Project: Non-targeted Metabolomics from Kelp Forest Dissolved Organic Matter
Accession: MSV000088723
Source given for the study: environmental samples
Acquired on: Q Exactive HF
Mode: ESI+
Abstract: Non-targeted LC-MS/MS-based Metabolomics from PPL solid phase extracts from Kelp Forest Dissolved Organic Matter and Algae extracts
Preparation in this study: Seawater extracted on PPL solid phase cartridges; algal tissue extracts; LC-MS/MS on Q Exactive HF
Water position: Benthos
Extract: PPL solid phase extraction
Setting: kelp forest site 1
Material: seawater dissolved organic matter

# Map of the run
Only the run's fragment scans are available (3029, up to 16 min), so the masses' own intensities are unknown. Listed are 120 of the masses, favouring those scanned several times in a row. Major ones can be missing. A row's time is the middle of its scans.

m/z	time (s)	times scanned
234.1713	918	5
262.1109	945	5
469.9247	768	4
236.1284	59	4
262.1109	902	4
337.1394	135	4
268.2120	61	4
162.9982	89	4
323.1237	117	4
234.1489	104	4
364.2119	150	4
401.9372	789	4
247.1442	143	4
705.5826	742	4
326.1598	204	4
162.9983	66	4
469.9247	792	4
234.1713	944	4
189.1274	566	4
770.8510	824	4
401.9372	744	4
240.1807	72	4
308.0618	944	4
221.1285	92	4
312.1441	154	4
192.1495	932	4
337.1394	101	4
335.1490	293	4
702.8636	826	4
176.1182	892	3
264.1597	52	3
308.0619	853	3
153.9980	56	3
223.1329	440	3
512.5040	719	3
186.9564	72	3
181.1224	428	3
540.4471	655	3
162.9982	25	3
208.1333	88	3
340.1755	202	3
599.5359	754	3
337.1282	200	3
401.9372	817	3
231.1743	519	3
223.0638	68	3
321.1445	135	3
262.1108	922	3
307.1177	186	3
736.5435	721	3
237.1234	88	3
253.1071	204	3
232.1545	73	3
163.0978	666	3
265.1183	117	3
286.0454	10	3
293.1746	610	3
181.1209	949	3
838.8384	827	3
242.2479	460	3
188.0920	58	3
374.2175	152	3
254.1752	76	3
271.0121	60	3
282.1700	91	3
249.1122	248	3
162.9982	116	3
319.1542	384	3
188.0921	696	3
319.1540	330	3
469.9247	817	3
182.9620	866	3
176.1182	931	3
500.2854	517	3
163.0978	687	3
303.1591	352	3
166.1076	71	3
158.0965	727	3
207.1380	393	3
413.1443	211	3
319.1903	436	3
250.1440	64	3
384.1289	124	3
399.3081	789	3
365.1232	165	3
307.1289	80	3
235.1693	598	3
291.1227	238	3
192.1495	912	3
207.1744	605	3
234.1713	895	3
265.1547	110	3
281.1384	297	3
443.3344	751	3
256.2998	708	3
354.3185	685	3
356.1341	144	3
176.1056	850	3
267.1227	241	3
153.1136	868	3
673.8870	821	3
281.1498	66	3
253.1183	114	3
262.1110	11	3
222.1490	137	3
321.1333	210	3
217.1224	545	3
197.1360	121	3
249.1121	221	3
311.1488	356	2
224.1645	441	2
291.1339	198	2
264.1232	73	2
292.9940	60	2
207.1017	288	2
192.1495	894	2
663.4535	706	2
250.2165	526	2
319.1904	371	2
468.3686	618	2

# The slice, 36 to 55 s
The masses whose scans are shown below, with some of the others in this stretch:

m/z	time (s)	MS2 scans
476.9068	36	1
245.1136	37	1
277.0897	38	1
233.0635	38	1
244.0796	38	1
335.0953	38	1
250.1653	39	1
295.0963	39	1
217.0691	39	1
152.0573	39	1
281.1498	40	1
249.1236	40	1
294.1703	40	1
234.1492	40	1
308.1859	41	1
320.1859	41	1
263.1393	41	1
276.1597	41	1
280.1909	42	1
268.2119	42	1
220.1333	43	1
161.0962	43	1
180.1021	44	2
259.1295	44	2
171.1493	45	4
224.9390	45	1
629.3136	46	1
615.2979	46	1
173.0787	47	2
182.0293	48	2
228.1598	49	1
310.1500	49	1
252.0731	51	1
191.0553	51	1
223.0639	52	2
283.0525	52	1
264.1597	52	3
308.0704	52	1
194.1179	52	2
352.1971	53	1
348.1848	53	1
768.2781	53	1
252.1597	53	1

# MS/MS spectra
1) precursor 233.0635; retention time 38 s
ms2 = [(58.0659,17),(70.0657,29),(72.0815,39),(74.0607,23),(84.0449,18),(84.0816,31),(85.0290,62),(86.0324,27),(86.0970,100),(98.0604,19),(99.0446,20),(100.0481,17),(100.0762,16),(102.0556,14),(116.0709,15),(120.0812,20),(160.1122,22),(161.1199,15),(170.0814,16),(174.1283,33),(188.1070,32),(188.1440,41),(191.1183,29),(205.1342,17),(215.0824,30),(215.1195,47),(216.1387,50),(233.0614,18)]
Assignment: Low-mass fragments fit 102.0556 C4H8NO2+, 98.0604 C5H8NO+, 84.0449 C4H6NO+, 70.0657 C4H8N+. Possible markers: 84.0449 (glutamate or glutamine fragment), 70.0657 (proline immonium).

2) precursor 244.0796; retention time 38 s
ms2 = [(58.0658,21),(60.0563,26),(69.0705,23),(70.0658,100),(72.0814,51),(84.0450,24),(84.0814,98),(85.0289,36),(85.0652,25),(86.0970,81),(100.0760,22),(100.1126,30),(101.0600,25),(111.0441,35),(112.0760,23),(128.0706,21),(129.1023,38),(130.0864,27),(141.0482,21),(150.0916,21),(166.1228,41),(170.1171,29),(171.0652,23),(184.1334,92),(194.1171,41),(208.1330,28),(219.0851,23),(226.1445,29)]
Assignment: Low-mass fragments fit 130.0864 C6H12NO2+, 86.0970 C5H12N+, 85.0289 C4H5O2+, 84.0814 C5H10N+, 72.0814 C4H10N+. Possible markers: 86.0970 (leucine or isoleucine immonium), 84.0814 (lysine or pipecolate immonium).

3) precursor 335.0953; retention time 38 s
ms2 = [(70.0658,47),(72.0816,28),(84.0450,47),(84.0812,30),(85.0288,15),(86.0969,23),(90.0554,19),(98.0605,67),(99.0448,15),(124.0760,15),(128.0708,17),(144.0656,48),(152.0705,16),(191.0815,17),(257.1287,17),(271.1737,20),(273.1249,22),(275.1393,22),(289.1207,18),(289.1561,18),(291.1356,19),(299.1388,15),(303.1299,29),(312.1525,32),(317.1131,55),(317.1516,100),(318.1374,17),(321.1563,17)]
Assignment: Low-mass fragments fit 144.0656 C6H10NO3+, 98.0605 C5H8NO+, 84.0812 C5H10N+, 84.0450 C4H6NO+, 70.0658 C4H8N+. Possible markers: 84.0812 (lysine or pipecolate immonium), 84.0450 (glutamate or glutamine fragment), 70.0658 (proline immonium).

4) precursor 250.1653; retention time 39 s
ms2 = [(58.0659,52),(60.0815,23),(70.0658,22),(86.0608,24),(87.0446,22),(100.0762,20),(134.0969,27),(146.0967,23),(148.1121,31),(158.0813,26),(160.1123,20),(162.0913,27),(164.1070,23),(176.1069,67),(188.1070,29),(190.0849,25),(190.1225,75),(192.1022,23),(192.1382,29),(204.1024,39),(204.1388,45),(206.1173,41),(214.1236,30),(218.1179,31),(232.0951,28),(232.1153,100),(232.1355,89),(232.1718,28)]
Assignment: Ion formula C11H24NO5+; adduct and structure open. A better scan would help confirm this.

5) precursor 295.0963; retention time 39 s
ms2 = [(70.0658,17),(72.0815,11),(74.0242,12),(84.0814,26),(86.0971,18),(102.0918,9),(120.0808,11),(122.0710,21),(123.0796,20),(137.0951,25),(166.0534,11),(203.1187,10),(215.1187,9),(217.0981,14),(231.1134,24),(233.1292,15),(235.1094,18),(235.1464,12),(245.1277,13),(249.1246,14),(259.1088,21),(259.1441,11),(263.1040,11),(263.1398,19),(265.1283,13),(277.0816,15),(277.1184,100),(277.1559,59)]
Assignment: Mass differences fit C5H7NO3 to 166.0534. Low-mass fragments fit 120.0808 C8H10N+, 102.0918 C5H12NO+, 86.0971 C5H12N+, 84.0814 C5H10N+, 74.0242 C2H4NO2+. Possible markers: 86.0971 (leucine or isoleucine immonium), 84.0814 (lysine or pipecolate immonium).

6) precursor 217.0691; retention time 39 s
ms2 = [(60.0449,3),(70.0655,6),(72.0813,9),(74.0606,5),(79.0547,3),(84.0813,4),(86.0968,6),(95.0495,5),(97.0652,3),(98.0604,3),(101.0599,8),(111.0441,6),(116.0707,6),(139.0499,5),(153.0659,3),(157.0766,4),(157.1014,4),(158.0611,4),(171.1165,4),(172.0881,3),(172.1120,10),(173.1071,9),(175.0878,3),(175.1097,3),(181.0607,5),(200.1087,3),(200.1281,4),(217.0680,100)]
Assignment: Low-mass fragments fit 111.0441 C6H7O2+, 101.0599 C5H9O2+, 95.0495 C6H7O+, 74.0606 C3H8NO+, 70.0655 C4H8N+. Possible markers: 70.0655 (proline immonium).

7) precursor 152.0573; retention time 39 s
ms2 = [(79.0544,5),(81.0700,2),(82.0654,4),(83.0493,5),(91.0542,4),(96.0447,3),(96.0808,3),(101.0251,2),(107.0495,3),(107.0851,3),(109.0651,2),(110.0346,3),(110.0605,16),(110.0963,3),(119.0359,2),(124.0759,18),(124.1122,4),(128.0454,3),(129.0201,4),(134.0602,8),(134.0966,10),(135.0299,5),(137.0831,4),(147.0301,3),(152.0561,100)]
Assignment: Assigned product ions: 135.0299 C5H3N4O+, 110.0346 C4H4N3O+. Ion formula C5H6N5O+; adduct and structure open.

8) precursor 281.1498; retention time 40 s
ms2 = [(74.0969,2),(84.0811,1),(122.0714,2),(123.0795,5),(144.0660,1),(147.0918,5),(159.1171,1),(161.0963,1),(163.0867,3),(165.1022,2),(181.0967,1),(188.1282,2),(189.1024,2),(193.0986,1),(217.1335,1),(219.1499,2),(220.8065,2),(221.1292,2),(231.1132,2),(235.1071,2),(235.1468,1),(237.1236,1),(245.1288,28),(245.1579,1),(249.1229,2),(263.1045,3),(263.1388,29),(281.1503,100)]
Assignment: Fragments: 263.1388 C14H19N2O3+, 245.1288 C14H17N2O2+. Ion formula C14H21N2O4+; adduct and structure open.

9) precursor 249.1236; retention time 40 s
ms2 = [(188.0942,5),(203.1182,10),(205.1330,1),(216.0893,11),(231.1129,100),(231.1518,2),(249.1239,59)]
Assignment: Fragment formulas: 231.1129 C13H15N2O2+, 203.1182 C12H15N2O+. C13H17N2O3+; most likely C13H16N2O3 as [M+H]+. No structure assigned.
Chance of each structure for C13H16N2O3 [M+H]+: 0.05 Cc1c(N)c(O)c2c(C)c3n(c2c1O)CCC3O; 0.05 Cc1c(CO)c2c(n1C)C(=O)C=C(N(C)C)C2=O; 0.03 CC1=C(N2CC2)C(=O)C(CCO)=C(N2CC2)C1=O; 0.87 not listed

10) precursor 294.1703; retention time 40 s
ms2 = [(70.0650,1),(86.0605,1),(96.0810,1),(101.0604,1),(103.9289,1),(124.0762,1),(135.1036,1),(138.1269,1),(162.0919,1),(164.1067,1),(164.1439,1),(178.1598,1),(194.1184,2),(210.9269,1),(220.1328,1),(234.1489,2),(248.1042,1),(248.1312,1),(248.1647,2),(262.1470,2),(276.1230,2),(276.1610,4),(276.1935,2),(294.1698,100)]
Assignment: Assigned product ions: 276.1610 C16H22NO3+, 248.1647 C15H22NO2+, 234.1489 C14H20NO2+, 194.1184 C11H16NO2+. Ion formula C16H24NO4+; adduct and structure open.

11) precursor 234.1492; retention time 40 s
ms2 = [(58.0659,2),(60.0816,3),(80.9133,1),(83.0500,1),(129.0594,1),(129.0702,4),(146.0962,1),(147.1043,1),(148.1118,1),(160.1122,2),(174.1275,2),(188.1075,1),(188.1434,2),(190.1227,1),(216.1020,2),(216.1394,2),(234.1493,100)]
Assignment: Ion formula C14H20NO2+; adduct and structure open.

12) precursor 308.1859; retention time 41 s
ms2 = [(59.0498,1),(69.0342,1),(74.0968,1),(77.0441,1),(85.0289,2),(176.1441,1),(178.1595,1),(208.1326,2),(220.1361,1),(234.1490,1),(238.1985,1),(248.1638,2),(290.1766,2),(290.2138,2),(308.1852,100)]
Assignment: Peaks explained: 290.1766 C17H24NO3+, 178.1595 C12H20N+, 85.0289 C4H5O2+. Ion formula C17H26NO4+; adduct and structure open.
Chance of each structure for C17H25NO4 [M+H]+: 0.04 CC1CC(C2CCC3C4C(CCCN23)OC(=O)C4C)OC1=O; 0.04 CC1OC2C(C)C(=O)OC2C1C1CCCCN2C(=O)CCC12; 0.03 CCC1C2C(CCCN3C(=O)CCC23)OC12CC(C)C(=O)O2; 0.89 not listed

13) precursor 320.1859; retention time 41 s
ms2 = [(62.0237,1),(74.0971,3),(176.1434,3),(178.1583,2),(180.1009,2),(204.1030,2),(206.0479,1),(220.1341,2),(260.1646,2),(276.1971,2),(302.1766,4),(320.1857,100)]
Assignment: Peaks explained: 302.1766 C18H24NO3+, 220.1341 C13H18NO2+, 176.1434 C12H18N+, 74.0971 C4H12N+. [M+H]+ of C18H25NO4; best candidate, uncertain: CC1=CC2(CCCCN3C(C4CC(C)C(=O)O4)CCC32)OC1=O.
Chance of each structure for C18H25NO4 [M+H]+: 0.60 CC1=CC2(CCCCN3C(C4CC(C)C(=O)O4)CCC32)OC1=O; 0.40 not listed

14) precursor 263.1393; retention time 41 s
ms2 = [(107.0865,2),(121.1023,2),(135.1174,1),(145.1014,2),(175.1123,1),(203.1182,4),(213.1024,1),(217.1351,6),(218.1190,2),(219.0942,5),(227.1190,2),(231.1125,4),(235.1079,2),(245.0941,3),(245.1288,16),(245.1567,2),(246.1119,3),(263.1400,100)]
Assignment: Fragment formulas: 245.1288 C14H17N2O2+, 235.1079 C12H15N2O3+, 231.1125 C13H15N2O2+, 203.1182 C12H15N2O+. [M+H]+ of C14H18N2O3, probably Reposal, CCC1(C2=CC3CCC(C2)C3)C(=O)NC(=O)NC1=O. Likely class: Diazines.
Chance of each structure for C14H18N2O3 [M+H]+: 0.71 Reposal, CCC1(C2=CC3CCC(C2)C3)C(=O)NC(=O)NC1=O; 0.29 not listed

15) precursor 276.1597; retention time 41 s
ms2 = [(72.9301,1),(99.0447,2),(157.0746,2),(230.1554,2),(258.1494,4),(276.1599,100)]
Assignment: Fragments: 258.1494 C16H20NO2+, 230.1554 C15H20NO+, 99.0447 C5H7O2+. C16H22NO3+; most likely C16H21NO3 as [M+H]+. No structure assigned.
Chance of each structure for C16H21NO3 [M+H]+: 0.15 O=C1CC2=C(CCCN3CCC4=CCC(O)CC423)CO1; 0.08 Annotine, CC12CC34C5CCCN3CC=CC4(O)C1CC5OC2=O; 0.03 3-Heptyl-3-hydroxy-2,4(1H,3H)-quinoline-dione, CCCCCCCC1(O)C(=O)c2ccccc2N=C1O; 0.74 not listed

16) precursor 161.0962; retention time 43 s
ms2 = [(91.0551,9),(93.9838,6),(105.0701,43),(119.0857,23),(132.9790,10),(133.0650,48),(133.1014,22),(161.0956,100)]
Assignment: Assigned ions: 133.1014 C10H13+, 133.0650 C9H9O+, 119.0857 C9H11+, 105.0701 C8H9+, 91.0551 C7H7+. Ion formula C11H13O+; adduct and structure open. May be an in-source fragment.

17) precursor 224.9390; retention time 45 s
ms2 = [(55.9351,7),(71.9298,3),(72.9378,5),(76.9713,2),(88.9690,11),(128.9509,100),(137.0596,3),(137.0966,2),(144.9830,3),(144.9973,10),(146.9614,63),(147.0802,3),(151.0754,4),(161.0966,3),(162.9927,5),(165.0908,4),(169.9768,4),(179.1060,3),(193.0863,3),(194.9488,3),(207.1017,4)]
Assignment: Reads as inorganic or metal-containing ion.

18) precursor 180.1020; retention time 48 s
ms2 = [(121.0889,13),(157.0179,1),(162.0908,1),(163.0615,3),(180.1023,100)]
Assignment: C10H14NO2+; most likely C10H13NO2 as [M+H]+. No structure assigned.
Chance of each structure for C10H13NO2 [M+H]+: 0.28 Sulcatin, Cc1cc[n+](C)cc1CCC(=O)[O-]; 0.72 not listed

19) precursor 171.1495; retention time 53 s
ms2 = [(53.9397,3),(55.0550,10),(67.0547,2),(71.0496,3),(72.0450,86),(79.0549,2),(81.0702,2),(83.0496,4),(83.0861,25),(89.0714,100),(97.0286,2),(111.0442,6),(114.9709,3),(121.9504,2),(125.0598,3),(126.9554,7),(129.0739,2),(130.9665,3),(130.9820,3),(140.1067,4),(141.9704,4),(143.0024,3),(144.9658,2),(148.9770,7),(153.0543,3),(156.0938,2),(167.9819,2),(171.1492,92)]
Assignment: Fragment formulas: 140.1067 C8H14NO+, 89.0714 C3H9N2O+, 83.0861 C6H11+, 83.0496 C5H7O+, 72.0450 C3H6NO+, 55.0550 C4H7+. C9H19N2O+; most likely C9H18N2O as [M+H]+. No structure assigned.
Chance of each structure for C9H18N2O [M+H]+: 0.24 3-Cyclohexyl-1,1-dimethylurea, CN(C)C(=O)NC1CCCCC1; 0.76 not listed

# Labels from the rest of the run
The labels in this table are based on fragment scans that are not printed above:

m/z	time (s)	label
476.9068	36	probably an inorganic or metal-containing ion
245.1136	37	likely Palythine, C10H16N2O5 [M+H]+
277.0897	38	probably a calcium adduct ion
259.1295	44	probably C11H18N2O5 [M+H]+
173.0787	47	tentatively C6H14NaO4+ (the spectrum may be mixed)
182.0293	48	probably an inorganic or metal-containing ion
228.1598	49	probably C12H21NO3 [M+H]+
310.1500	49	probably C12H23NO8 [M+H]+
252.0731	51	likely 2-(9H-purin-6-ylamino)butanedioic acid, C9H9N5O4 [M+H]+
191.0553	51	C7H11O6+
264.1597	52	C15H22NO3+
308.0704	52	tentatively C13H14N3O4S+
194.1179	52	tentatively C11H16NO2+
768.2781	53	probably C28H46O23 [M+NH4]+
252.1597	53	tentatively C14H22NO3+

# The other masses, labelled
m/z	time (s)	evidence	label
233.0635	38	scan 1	unlabelled
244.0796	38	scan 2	unlabelled
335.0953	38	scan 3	unlabelled
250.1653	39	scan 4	probably C11H24NO5+
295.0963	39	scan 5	unlabelled
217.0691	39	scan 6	unlabelled
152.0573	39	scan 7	probably C5H6N5O+
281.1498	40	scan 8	C14H21N2O4+
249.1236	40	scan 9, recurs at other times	probably C13H16N2O3 [M+H]+ (perhaps background, or a peak's tail)
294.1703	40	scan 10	C16H24NO4+
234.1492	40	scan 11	C14H20NO2+
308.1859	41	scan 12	C17H26NO4+
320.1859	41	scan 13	tentatively CC1=CC2(CCCCN3C(C4CC(C)C(=O)O4)CCC32)OC1=O, C18H25NO4 [M+H]+
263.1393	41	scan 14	likely Reposal, C14H18N2O3 [M+H]+
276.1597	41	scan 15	probably C16H21NO3 [M+H]+
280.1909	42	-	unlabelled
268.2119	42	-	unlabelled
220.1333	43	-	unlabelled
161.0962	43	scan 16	C11H13O+
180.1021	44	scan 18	probably C10H13NO2 [M+H]+
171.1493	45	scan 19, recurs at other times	probably C9H18N2O [M+H]+ (perhaps background, or a peak's tail)
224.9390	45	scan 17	probably an inorganic or metal-containing ion
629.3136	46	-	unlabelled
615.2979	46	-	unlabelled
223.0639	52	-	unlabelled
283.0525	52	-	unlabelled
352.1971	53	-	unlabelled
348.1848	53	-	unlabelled